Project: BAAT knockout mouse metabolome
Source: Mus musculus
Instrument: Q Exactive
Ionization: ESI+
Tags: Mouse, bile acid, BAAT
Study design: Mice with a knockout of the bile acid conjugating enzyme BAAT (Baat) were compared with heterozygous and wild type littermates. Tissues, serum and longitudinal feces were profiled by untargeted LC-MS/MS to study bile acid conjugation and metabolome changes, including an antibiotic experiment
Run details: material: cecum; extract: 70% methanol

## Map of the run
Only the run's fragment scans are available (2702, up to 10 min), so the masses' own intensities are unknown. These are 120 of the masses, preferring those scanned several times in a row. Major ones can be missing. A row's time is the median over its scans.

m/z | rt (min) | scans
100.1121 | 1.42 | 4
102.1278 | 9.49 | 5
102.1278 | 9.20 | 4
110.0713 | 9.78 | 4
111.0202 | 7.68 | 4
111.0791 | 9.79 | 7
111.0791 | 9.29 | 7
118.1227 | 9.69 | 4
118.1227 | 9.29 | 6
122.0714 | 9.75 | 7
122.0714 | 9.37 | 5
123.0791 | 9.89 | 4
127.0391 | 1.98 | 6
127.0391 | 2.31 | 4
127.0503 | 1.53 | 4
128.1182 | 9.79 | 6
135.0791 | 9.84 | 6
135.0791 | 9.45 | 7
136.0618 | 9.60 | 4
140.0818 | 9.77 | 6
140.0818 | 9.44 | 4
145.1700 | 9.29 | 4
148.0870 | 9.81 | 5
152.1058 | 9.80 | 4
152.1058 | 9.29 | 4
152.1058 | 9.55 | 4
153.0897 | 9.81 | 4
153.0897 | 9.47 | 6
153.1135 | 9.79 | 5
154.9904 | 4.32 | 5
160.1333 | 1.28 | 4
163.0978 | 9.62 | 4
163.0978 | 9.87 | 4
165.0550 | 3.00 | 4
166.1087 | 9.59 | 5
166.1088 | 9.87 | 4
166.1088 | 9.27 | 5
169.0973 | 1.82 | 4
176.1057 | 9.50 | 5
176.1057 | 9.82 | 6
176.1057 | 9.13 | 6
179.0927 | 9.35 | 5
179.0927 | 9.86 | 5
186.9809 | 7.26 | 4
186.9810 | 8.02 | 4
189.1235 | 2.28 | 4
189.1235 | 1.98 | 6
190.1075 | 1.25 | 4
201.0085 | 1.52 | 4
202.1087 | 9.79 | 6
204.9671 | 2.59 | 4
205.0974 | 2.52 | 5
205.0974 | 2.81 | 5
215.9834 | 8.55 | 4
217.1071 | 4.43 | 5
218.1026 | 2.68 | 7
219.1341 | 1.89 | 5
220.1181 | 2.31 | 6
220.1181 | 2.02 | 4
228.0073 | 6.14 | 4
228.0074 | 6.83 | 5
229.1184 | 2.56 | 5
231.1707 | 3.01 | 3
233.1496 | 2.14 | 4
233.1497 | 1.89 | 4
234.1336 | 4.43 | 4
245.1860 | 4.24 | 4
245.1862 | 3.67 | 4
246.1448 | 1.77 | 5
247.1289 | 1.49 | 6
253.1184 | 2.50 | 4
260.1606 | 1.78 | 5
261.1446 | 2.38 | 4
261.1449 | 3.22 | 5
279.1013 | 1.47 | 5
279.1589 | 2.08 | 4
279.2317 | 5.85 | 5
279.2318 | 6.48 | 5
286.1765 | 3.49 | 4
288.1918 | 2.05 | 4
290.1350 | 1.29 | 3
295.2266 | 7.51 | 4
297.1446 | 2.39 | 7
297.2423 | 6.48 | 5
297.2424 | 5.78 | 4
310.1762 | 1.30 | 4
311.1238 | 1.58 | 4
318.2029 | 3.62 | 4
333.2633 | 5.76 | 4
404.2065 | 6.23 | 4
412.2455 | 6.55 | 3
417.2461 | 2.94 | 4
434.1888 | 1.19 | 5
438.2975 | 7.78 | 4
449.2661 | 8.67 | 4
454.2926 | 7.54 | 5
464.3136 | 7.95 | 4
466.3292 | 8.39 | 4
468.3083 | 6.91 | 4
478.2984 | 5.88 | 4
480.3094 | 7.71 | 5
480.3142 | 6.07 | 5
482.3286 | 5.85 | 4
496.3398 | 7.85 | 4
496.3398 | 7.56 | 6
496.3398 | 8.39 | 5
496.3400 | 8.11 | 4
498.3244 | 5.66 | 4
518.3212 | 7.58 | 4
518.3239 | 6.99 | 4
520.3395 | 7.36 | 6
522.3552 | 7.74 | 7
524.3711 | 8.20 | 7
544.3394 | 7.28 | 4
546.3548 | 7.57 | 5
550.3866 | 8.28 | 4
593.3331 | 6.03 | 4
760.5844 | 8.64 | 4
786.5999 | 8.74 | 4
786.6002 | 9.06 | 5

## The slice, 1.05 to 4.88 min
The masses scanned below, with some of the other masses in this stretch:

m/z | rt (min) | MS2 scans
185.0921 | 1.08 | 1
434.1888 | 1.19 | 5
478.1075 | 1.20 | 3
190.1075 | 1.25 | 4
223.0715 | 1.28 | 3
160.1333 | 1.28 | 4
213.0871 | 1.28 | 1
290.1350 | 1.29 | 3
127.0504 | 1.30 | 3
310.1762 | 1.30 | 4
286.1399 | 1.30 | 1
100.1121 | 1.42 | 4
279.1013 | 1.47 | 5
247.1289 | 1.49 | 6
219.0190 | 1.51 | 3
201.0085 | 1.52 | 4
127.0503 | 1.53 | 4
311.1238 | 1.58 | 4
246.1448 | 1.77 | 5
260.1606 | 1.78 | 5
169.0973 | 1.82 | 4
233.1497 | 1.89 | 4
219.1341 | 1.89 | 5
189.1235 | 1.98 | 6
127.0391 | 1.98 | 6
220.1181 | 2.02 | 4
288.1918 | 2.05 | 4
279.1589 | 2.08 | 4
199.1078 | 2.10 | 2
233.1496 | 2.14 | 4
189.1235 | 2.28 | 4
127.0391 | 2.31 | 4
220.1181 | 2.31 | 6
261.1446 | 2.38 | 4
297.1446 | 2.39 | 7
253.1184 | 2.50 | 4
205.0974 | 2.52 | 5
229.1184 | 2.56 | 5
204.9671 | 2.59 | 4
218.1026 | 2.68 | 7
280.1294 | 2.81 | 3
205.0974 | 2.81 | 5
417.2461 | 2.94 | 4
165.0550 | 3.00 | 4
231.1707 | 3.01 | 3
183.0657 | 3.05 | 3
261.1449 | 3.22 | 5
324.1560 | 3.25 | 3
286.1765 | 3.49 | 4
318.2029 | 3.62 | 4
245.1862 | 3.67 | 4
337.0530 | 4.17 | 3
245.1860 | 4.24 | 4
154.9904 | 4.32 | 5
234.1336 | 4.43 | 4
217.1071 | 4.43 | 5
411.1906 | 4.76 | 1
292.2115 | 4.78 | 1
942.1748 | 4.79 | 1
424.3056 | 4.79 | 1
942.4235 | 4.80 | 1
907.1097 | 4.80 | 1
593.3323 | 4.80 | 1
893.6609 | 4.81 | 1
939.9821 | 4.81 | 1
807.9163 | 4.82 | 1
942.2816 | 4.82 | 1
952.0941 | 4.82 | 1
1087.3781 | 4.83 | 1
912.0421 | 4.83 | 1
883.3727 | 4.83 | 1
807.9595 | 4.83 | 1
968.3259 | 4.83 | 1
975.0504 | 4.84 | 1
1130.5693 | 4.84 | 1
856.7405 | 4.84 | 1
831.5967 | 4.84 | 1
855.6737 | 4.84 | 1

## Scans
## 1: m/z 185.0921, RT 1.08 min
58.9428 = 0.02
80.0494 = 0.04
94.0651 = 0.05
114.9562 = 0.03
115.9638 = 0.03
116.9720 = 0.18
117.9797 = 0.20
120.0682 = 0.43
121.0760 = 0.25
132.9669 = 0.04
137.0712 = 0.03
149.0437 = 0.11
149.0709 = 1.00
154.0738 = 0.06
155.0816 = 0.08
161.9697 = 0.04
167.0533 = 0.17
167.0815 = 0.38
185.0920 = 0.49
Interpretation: Mass differences fit H2O to 167.0815, 2 H2O to 149.0709, CH2O2 + H2O to 121.0760. C8H13N2O3+; most likely C8H12N2O3 as [M+H]+. No structure assigned. Class: Diazines.
Candidates for C8H12N2O3 [M+H]+, with the chance of each:
  1-[5-(2-hydroxyethyl)pyrazin-2-yl]ethane-1,2-diol, OCCc1cnc(C(O)CO)cn1 (in silico) 0.12
  none of these 0.88

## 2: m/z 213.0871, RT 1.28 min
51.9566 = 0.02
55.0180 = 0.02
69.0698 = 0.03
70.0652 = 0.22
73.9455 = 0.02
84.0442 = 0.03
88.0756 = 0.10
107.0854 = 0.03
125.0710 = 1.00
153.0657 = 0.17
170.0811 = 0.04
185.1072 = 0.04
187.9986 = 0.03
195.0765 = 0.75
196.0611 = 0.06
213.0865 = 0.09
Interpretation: Mass differences fit H2O to 195.0765, C2H4O2 to 153.0657. Peaks explained: 196.0611 C9H10NO4+, 195.0765 C9H11N2O3+, 153.0657 C7H9N2O2+, 125.0710 C6H9N2O+, 88.0756 C4H10NO+, 70.0652 C4H8N+. [M+H]+ of C9H12N2O4; a weak lead is O=C(O)CC1NC(=O)C2CCCN2C1=O or something close to it. Class: Carboxylic acids and derivatives.

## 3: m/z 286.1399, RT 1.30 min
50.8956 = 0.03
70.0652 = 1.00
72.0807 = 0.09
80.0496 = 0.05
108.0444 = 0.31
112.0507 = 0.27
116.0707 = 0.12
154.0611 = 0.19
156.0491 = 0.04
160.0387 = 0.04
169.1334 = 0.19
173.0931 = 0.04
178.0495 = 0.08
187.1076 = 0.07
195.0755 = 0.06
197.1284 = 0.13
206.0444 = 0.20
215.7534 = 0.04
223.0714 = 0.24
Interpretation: C12H20N3O5+; most likely C12H19N3O5 as [M+H]+. No structure assigned. A better scan would help confirm this.
Candidates for C12H19N3O5 [M+H]+, with the chance of each:
  CC(=O)N1CCCC1C(=O)NC(CCC(N)=O)C(=O)O (in silico) 0.12
  none of these 0.88

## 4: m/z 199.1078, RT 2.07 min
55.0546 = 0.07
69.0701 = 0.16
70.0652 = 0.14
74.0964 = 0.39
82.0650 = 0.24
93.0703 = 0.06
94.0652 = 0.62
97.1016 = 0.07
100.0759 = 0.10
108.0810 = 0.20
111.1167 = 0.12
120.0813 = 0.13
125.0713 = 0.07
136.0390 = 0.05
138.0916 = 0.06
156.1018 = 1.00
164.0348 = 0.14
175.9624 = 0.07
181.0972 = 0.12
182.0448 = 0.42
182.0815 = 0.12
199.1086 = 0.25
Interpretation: Fragment formulas: 156.1018 C8H14NO2+, 94.0652 C6H8N+, 74.0964 C4H12N+. The ion is C9H15N2O3+.

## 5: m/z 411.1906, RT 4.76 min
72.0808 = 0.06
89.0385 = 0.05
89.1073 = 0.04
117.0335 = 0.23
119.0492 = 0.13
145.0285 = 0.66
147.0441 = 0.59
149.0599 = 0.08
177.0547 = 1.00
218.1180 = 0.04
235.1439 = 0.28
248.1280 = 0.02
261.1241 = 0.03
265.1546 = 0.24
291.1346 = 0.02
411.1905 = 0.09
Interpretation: Assigned ions: 177.0547 C10H9O3+, 145.0285 C9H5O2+. [M+H]+ of C23H26N2O5, probably COc1cc(C=CC(=O)NCCCCNC(=O)C=Cc2ccc(O)cc2)ccc1O. Class: Cinnamic acids and derivatives.
Candidates for C23H26N2O5 [M+H]+, with the chance of each:
  COc1cc(C=CC(=O)NCCCCNC(=O)C=Cc2ccc(O)cc2)ccc1O 0.73
  Coumaroyl feruloylputrescine, COc1cc(C=CC(=O)N(CCCCN)C(=O)C=Cc2ccc(O)cc2)ccc1O 0.04
  none of these 0.23

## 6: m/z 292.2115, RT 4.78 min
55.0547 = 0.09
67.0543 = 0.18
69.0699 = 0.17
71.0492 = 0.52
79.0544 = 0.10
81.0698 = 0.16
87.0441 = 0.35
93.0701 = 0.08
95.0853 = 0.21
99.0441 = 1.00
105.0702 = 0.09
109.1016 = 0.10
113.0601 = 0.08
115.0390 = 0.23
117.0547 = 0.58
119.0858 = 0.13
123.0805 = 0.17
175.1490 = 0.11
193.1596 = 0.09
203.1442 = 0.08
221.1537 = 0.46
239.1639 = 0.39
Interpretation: Tentatively the lipid FA 14:1;O3 (C14H26O5, [M+NH4]+).

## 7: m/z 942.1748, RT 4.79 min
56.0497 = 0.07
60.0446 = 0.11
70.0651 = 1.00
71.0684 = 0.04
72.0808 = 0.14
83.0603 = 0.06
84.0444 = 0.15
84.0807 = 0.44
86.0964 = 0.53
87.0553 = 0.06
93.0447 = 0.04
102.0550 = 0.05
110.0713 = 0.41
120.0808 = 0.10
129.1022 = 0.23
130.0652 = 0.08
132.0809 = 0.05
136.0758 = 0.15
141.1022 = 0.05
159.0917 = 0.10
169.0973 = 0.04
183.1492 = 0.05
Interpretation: Fragments with one fitting formula: 129.1022 C6H13N2O+, 110.0713 C5H8N3+, 86.0964 C5H12N+, 84.0807 C5H10N+, 70.0651 C4H8N+. Often a marker: 110.0713 (histidine immonium), 86.0964 (leucine or isoleucine immonium), 84.0807 (lysine or pipecolate immonium); isomers are possible.

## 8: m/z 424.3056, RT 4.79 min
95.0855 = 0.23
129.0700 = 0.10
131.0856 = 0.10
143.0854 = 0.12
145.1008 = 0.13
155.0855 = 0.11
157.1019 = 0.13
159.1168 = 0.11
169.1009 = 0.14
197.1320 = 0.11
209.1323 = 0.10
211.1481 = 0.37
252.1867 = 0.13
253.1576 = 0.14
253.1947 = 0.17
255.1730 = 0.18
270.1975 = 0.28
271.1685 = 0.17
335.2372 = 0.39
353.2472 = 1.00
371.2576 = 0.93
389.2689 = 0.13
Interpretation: Mass differences fit H2O + NH3 to 389.2689. Tentatively 3-alpha-7-beta-12-keto, CC(CCC(=O)O)C1CCC2C3C(O)CC4CC(O)CCC4(C)C3CC(=O)C12C (C24H38O5, [M+NH4]+). Class: Steroids and steroid derivatives.
Candidates for C24H38O5 [M+NH4]+, with the chance of each:
  3-alpha-7-beta-12-keto, CC(CCC(=O)O)C1CCC2C3C(O)CC4CC(O)CCC4(C)C3CC(=O)C12C 0.51
  CC(CCC(=O)O)C1CCC2C3CC(O)C4CC(O)CCC4(C)C3CC(=O)C12C 0.04
  none of these 0.45

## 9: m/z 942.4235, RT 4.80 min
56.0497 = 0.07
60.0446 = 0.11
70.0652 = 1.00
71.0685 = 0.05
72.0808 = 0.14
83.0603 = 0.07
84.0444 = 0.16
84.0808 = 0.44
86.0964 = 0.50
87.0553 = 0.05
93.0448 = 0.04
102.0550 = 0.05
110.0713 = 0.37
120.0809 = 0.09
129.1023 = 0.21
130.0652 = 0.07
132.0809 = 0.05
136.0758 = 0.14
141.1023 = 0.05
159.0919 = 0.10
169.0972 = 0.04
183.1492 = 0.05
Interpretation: Fragments with one fitting formula: 129.1023 C6H13N2O+, 110.0713 C5H8N3+, 86.0964 C5H12N+, 84.0808 C5H10N+, 70.0652 C4H8N+. Often a marker: 110.0713 (histidine immonium), 86.0964 (leucine or isoleucine immonium), 84.0808 (lysine or pipecolate immonium); isomers are possible.

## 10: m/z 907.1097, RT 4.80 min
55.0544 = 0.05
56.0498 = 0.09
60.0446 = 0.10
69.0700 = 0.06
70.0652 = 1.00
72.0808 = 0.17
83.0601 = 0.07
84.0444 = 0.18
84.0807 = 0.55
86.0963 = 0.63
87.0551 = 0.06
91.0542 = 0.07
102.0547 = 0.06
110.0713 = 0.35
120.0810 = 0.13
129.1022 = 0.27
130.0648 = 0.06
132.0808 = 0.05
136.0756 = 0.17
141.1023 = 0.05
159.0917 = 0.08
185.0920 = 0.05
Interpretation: Fragments with one fitting formula: 129.1022 C6H13N2O+, 110.0713 C5H8N3+, 86.0963 C5H12N+, 84.0807 C5H10N+, 70.0652 C4H8N+. Often a marker: 110.0713 (histidine immonium), 86.0963 (leucine or isoleucine immonium), 84.0807 (lysine or pipecolate immonium); isomers are possible.

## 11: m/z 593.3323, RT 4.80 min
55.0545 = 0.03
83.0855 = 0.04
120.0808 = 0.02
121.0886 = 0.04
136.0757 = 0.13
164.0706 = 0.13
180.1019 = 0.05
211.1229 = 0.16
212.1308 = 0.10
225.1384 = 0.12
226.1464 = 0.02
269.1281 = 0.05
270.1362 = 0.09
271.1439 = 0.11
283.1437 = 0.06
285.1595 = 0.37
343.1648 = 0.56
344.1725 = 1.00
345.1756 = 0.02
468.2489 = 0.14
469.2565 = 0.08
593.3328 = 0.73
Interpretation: C33H45N4O6+; most likely C33H44N4O6 as [M+H]+. No structure assigned. Class: Tetrapyrroles and derivatives.
Candidates for C33H44N4O6 [M+H]+, with the chance of each:
  CCC1=C(C)C(CC2=NC(=Cc3[nH]c(CC4NC(=O)C(C)C4CC)c(C)c3CCC(=O)O)C(CCC(=O)O)=C2C)NC1=O (in silico) 0.17
  none of these 0.83

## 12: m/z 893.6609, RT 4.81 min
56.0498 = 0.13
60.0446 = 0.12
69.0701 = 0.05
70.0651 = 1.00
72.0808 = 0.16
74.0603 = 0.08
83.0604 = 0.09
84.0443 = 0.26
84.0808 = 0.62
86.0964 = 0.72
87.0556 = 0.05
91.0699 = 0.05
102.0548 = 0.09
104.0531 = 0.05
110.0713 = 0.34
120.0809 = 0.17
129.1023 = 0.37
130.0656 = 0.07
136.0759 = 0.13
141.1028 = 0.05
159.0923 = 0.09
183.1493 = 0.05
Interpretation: Fragments with one fitting formula: 129.1023 C6H13N2O+, 110.0713 C5H8N3+, 86.0964 C5H12N+, 84.0808 C5H10N+, 70.0651 C4H8N+. Often a marker: 110.0713 (histidine immonium), 86.0964 (leucine or isoleucine immonium), 84.0808 (lysine or pipecolate immonium); isomers are possible.

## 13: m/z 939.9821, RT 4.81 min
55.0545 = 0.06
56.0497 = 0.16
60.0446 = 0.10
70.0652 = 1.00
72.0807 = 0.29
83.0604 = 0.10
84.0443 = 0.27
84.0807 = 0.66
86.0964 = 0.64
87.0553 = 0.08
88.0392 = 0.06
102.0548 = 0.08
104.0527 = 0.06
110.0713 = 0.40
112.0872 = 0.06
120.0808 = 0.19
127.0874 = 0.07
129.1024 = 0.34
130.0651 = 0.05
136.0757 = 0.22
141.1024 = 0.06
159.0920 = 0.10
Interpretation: Fragments with one fitting formula: 129.1024 C6H13N2O+, 110.0713 C5H8N3+, 86.0964 C5H12N+, 84.0807 C5H10N+, 70.0652 C4H8N+. Often a marker: 110.0713 (histidine immonium), 86.0964 (leucine or isoleucine immonium), 84.0807 (lysine or pipecolate immonium); isomers are possible.

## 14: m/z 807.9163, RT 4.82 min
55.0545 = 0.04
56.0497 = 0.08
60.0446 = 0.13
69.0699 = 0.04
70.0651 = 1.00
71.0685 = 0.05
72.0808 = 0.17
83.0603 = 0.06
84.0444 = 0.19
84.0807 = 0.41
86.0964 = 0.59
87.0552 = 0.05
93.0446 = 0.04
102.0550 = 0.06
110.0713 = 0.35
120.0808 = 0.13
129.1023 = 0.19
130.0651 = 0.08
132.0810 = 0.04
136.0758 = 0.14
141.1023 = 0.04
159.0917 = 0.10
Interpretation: Fragments with one fitting formula: 129.1023 C6H13N2O+, 110.0713 C5H8N3+, 86.0964 C5H12N+, 84.0807 C5H10N+, 70.0651 C4H8N+. Often a marker: 110.0713 (histidine immonium), 86.0964 (leucine or isoleucine immonium), 84.0807 (lysine or pipecolate immonium); isomers are possible.

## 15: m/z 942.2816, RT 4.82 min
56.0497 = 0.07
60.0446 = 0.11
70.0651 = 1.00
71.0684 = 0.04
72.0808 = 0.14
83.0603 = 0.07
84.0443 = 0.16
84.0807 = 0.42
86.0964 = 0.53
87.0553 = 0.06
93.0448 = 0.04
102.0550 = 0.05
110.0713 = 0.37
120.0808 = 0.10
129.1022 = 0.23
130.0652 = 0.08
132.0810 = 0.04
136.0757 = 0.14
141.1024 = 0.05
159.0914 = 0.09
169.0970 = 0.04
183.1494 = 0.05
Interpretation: Fragments with one fitting formula: 129.1022 C6H13N2O+, 110.0713 C5H8N3+, 86.0964 C5H12N+, 84.0807 C5H10N+, 70.0651 C4H8N+. Often a marker: 110.0713 (histidine immonium), 86.0964 (leucine or isoleucine immonium), 84.0807 (lysine or pipecolate immonium); isomers are possible.

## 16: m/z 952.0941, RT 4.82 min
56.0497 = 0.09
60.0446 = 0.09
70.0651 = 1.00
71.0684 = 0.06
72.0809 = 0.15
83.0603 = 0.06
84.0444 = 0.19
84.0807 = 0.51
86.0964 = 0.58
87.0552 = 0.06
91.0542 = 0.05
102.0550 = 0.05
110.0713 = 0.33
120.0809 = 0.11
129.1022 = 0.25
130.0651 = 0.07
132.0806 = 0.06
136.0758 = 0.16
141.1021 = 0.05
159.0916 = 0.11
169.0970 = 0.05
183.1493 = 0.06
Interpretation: Fragments with one fitting formula: 129.1022 C6H13N2O+, 110.0713 C5H8N3+, 86.0964 C5H12N+, 84.0807 C5H10N+, 70.0651 C4H8N+. Often a marker: 110.0713 (histidine immonium), 86.0964 (leucine or isoleucine immonium), 84.0807 (lysine or pipecolate immonium); isomers are possible.

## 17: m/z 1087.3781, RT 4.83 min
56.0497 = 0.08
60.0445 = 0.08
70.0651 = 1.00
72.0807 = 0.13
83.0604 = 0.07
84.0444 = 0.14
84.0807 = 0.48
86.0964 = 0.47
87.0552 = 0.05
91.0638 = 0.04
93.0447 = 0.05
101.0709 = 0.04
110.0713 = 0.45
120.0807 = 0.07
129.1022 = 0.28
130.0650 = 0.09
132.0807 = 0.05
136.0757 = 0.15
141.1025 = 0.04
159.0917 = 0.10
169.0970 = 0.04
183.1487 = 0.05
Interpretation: Fragments with one fitting formula: 129.1022 C6H13N2O+, 110.0713 C5H8N3+, 86.0964 C5H12N+, 84.0807 C5H10N+, 70.0651 C4H8N+. Often a marker: 110.0713 (histidine immonium), 86.0964 (leucine or isoleucine immonium), 84.0807 (lysine or pipecolate immonium); isomers are possible.

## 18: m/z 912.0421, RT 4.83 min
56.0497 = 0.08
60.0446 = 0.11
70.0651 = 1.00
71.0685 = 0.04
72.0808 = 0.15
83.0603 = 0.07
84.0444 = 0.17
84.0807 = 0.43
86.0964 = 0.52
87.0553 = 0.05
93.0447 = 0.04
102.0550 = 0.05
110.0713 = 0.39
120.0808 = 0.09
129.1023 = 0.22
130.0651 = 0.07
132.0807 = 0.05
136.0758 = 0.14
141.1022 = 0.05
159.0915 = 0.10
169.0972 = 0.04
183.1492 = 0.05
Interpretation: Fragments with one fitting formula: 129.1023 C6H13N2O+, 110.0713 C5H8N3+, 86.0964 C5H12N+, 84.0807 C5H10N+, 70.0651 C4H8N+. Often a marker: 110.0713 (histidine immonium), 86.0964 (leucine or isoleucine immonium), 84.0807 (lysine or pipecolate immonium); isomers are possible.

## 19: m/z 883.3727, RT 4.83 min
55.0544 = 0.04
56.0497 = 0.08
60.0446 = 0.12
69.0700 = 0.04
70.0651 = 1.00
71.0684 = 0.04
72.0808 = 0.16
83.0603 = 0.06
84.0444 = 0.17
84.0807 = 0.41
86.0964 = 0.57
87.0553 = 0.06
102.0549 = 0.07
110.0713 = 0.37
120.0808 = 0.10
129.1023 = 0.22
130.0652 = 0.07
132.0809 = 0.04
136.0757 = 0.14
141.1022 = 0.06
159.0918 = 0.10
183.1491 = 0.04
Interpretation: Fragments with one fitting formula: 129.1023 C6H13N2O+, 110.0713 C5H8N3+, 86.0964 C5H12N+, 84.0807 C5H10N+, 70.0651 C4H8N+. Often a marker: 110.0713 (histidine immonium), 86.0964 (leucine or isoleucine immonium), 84.0807 (lysine or pipecolate immonium); isomers are possible.

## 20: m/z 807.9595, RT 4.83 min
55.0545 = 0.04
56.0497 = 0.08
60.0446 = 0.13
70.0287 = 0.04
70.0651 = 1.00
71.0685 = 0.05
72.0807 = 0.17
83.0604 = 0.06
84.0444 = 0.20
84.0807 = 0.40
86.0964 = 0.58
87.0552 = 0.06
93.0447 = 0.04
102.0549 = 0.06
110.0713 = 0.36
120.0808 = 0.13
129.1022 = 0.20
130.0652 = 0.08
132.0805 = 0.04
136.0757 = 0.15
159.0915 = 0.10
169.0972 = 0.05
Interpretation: Fragments with one fitting formula: 129.1022 C6H13N2O+, 110.0713 C5H8N3+, 86.0964 C5H12N+, 84.0807 C5H10N+, 70.0651 C4H8N+. Often a marker: 110.0713 (histidine immonium), 86.0964 (leucine or isoleucine immonium), 84.0807 (lysine or pipecolate immonium); isomers are possible.

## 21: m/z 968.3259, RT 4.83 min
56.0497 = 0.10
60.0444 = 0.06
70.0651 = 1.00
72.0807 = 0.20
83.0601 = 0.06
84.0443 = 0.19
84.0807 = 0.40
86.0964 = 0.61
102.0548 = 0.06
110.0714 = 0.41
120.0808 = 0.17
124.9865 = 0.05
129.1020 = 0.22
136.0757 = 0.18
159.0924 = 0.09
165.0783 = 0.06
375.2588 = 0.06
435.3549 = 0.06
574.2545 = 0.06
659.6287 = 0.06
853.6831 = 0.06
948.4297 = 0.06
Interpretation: Fragments with one fitting formula: 129.1020 C6H13N2O+, 110.0714 C5H8N3+, 86.0964 C5H12N+, 84.0807 C5H10N+, 70.0651 C4H8N+. Often a marker: 110.0714 (histidine immonium), 86.0964 (leucine or isoleucine immonium), 84.0807 (lysine or pipecolate immonium); isomers are possible.

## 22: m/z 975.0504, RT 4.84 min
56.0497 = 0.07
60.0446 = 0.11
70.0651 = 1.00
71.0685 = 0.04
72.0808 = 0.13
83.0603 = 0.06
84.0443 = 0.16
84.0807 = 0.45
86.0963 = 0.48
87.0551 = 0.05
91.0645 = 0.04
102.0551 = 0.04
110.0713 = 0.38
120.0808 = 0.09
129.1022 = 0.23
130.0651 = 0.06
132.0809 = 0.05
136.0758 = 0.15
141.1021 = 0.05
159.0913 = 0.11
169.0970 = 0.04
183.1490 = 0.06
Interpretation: Fragments with one fitting formula: 129.1022 C6H13N2O+, 110.0713 C5H8N3+, 86.0963 C5H12N+, 84.0807 C5H10N+, 70.0651 C4H8N+. Often a marker: 110.0713 (histidine immonium), 86.0963 (leucine or isoleucine immonium), 84.0807 (lysine or pipecolate immonium); isomers are possible.

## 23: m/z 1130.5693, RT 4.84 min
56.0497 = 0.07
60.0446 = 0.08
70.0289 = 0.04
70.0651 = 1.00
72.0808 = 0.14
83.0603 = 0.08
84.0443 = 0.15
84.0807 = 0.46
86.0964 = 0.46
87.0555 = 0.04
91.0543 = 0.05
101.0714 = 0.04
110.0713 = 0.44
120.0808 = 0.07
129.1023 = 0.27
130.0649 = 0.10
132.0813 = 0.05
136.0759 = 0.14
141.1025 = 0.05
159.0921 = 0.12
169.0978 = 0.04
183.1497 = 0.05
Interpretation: Fragments with one fitting formula: 129.1023 C6H13N2O+, 110.0713 C5H8N3+, 86.0964 C5H12N+, 84.0807 C5H10N+, 70.0651 C4H8N+. Often a marker: 110.0713 (histidine immonium), 86.0964 (leucine or isoleucine immonium), 84.0807 (lysine or pipecolate immonium); isomers are possible.

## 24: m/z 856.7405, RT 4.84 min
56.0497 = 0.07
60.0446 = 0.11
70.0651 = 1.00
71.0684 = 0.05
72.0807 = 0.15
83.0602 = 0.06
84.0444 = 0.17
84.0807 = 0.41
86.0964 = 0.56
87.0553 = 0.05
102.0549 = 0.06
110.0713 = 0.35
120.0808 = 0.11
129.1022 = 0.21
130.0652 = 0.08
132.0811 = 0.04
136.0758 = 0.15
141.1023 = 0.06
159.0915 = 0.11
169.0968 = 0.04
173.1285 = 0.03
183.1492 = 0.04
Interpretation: Fragments with one fitting formula: 129.1022 C6H13N2O+, 110.0713 C5H8N3+, 86.0964 C5H12N+, 84.0807 C5H10N+, 70.0651 C4H8N+. Often a marker: 110.0713 (histidine immonium), 86.0964 (leucine or isoleucine immonium), 84.0807 (lysine or pipecolate immonium); isomers are possible.

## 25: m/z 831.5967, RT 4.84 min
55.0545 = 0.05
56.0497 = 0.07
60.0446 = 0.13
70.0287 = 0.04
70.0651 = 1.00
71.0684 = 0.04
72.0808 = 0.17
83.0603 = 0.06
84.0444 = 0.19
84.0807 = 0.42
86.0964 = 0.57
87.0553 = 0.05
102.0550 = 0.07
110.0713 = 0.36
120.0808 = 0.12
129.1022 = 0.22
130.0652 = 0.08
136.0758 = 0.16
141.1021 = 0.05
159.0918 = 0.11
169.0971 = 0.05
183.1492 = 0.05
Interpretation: Fragments with one fitting formula: 129.1022 C6H13N2O+, 110.0713 C5H8N3+, 86.0964 C5H12N+, 84.0807 C5H10N+, 70.0651 C4H8N+. Often a marker: 110.0713 (histidine immonium), 86.0964 (leucine or isoleucine immonium), 84.0807 (lysine or pipecolate immonium); isomers are possible.

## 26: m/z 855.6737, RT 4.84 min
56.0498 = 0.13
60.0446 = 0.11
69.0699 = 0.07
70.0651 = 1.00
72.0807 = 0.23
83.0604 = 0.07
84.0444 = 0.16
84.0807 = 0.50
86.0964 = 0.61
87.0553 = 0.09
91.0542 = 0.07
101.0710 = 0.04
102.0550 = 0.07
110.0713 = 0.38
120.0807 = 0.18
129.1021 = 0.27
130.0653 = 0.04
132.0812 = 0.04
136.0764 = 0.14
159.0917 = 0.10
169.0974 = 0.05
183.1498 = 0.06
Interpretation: Fragments with one fitting formula: 129.1021 C6H13N2O+, 110.0713 C5H8N3+, 86.0964 C5H12N+, 84.0807 C5H10N+, 70.0651 C4H8N+. Often a marker: 110.0713 (histidine immonium), 86.0964 (leucine or isoleucine immonium), 84.0807 (lysine or pipecolate immonium); isomers are possible.

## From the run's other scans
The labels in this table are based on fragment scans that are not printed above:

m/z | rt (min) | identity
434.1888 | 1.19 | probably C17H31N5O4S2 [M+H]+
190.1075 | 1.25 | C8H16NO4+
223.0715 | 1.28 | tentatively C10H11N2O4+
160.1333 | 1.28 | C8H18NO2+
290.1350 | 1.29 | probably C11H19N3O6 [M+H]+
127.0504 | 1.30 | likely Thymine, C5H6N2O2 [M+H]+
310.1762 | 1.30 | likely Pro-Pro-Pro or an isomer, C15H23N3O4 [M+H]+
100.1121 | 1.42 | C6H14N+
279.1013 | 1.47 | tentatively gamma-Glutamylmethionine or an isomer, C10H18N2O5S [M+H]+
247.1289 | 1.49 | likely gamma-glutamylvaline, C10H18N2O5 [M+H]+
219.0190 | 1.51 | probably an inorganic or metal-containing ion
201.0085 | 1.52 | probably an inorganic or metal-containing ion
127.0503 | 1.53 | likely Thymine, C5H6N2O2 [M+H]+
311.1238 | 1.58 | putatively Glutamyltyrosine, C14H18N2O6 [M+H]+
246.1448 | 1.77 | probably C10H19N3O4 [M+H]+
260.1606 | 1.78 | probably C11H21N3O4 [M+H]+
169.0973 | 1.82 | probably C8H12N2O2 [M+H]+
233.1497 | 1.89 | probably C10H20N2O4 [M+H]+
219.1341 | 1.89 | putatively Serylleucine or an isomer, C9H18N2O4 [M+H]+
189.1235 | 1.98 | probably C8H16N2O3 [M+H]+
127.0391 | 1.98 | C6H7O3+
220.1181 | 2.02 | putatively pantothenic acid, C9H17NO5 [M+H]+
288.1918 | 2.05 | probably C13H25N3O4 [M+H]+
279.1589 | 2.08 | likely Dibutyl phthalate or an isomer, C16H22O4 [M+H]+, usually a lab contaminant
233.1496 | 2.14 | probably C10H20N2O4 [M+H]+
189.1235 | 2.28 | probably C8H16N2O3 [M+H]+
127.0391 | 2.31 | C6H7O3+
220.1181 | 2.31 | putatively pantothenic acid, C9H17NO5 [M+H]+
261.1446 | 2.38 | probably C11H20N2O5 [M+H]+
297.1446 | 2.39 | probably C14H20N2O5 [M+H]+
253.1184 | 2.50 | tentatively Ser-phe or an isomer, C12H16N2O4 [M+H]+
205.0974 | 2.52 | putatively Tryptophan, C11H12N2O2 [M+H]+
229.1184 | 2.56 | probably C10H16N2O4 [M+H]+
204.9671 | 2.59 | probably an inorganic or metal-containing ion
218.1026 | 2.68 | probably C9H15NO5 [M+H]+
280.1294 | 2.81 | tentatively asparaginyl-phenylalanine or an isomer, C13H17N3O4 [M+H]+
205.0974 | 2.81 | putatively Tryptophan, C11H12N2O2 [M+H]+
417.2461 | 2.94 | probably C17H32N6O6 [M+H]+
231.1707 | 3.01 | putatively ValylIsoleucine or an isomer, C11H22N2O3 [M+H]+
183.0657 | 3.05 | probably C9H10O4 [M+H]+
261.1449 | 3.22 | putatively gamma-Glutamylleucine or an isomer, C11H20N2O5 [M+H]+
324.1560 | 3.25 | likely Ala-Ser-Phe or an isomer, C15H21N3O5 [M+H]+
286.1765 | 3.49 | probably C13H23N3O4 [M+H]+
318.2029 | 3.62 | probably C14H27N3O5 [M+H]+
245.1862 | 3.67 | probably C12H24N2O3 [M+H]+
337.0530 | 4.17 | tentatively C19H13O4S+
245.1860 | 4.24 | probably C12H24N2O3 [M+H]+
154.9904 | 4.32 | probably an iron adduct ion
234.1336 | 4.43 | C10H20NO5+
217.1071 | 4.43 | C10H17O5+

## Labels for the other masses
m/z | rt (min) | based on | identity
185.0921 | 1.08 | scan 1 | probably C8H12N2O3 [M+H]+
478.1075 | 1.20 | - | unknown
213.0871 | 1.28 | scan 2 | tentatively O=C(O)CC1NC(=O)C2CCCN2C1=O or an isomer, C9H12N2O4 [M+H]+
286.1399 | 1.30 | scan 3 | probably C12H19N3O5 [M+H]+
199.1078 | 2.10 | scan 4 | C9H15N2O3+
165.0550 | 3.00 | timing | probably [M+H-H2O]+ of the molecule that gives 183.0657 (C9H10O4)
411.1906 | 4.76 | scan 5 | likely COc1cc(C=CC(=O)NCCCCNC(=O)C=Cc2ccc(O)cc2)ccc1O, C23H26N2O5 [M+H]+
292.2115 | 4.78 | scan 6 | tentatively FA 14:1;O3, C14H26O5 [M+NH4]+
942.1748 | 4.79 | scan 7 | unknown
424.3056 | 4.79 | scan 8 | tentatively 3-alpha-7-beta-12-keto, C24H38O5 [M+NH4]+
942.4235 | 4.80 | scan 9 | unknown
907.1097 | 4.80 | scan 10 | unknown
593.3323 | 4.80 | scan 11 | probably C33H44N4O6 [M+H]+
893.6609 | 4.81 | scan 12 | unknown
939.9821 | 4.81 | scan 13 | unknown
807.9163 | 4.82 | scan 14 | unknown
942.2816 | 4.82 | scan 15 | unknown
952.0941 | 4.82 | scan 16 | unknown
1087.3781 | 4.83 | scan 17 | unknown
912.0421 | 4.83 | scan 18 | unknown
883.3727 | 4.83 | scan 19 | unknown
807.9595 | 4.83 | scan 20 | unknown
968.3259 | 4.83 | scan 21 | unknown
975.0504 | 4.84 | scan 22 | unknown
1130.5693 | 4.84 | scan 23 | unknown
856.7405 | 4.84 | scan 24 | unknown
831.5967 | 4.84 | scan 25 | unknown
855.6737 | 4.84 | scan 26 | unknown

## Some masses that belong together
- At 3.05 min, 2 masses probably come from one molecule, C9H10O4: 183.0657 [M+H]+ and 165.0550 [M+H-H2O]+.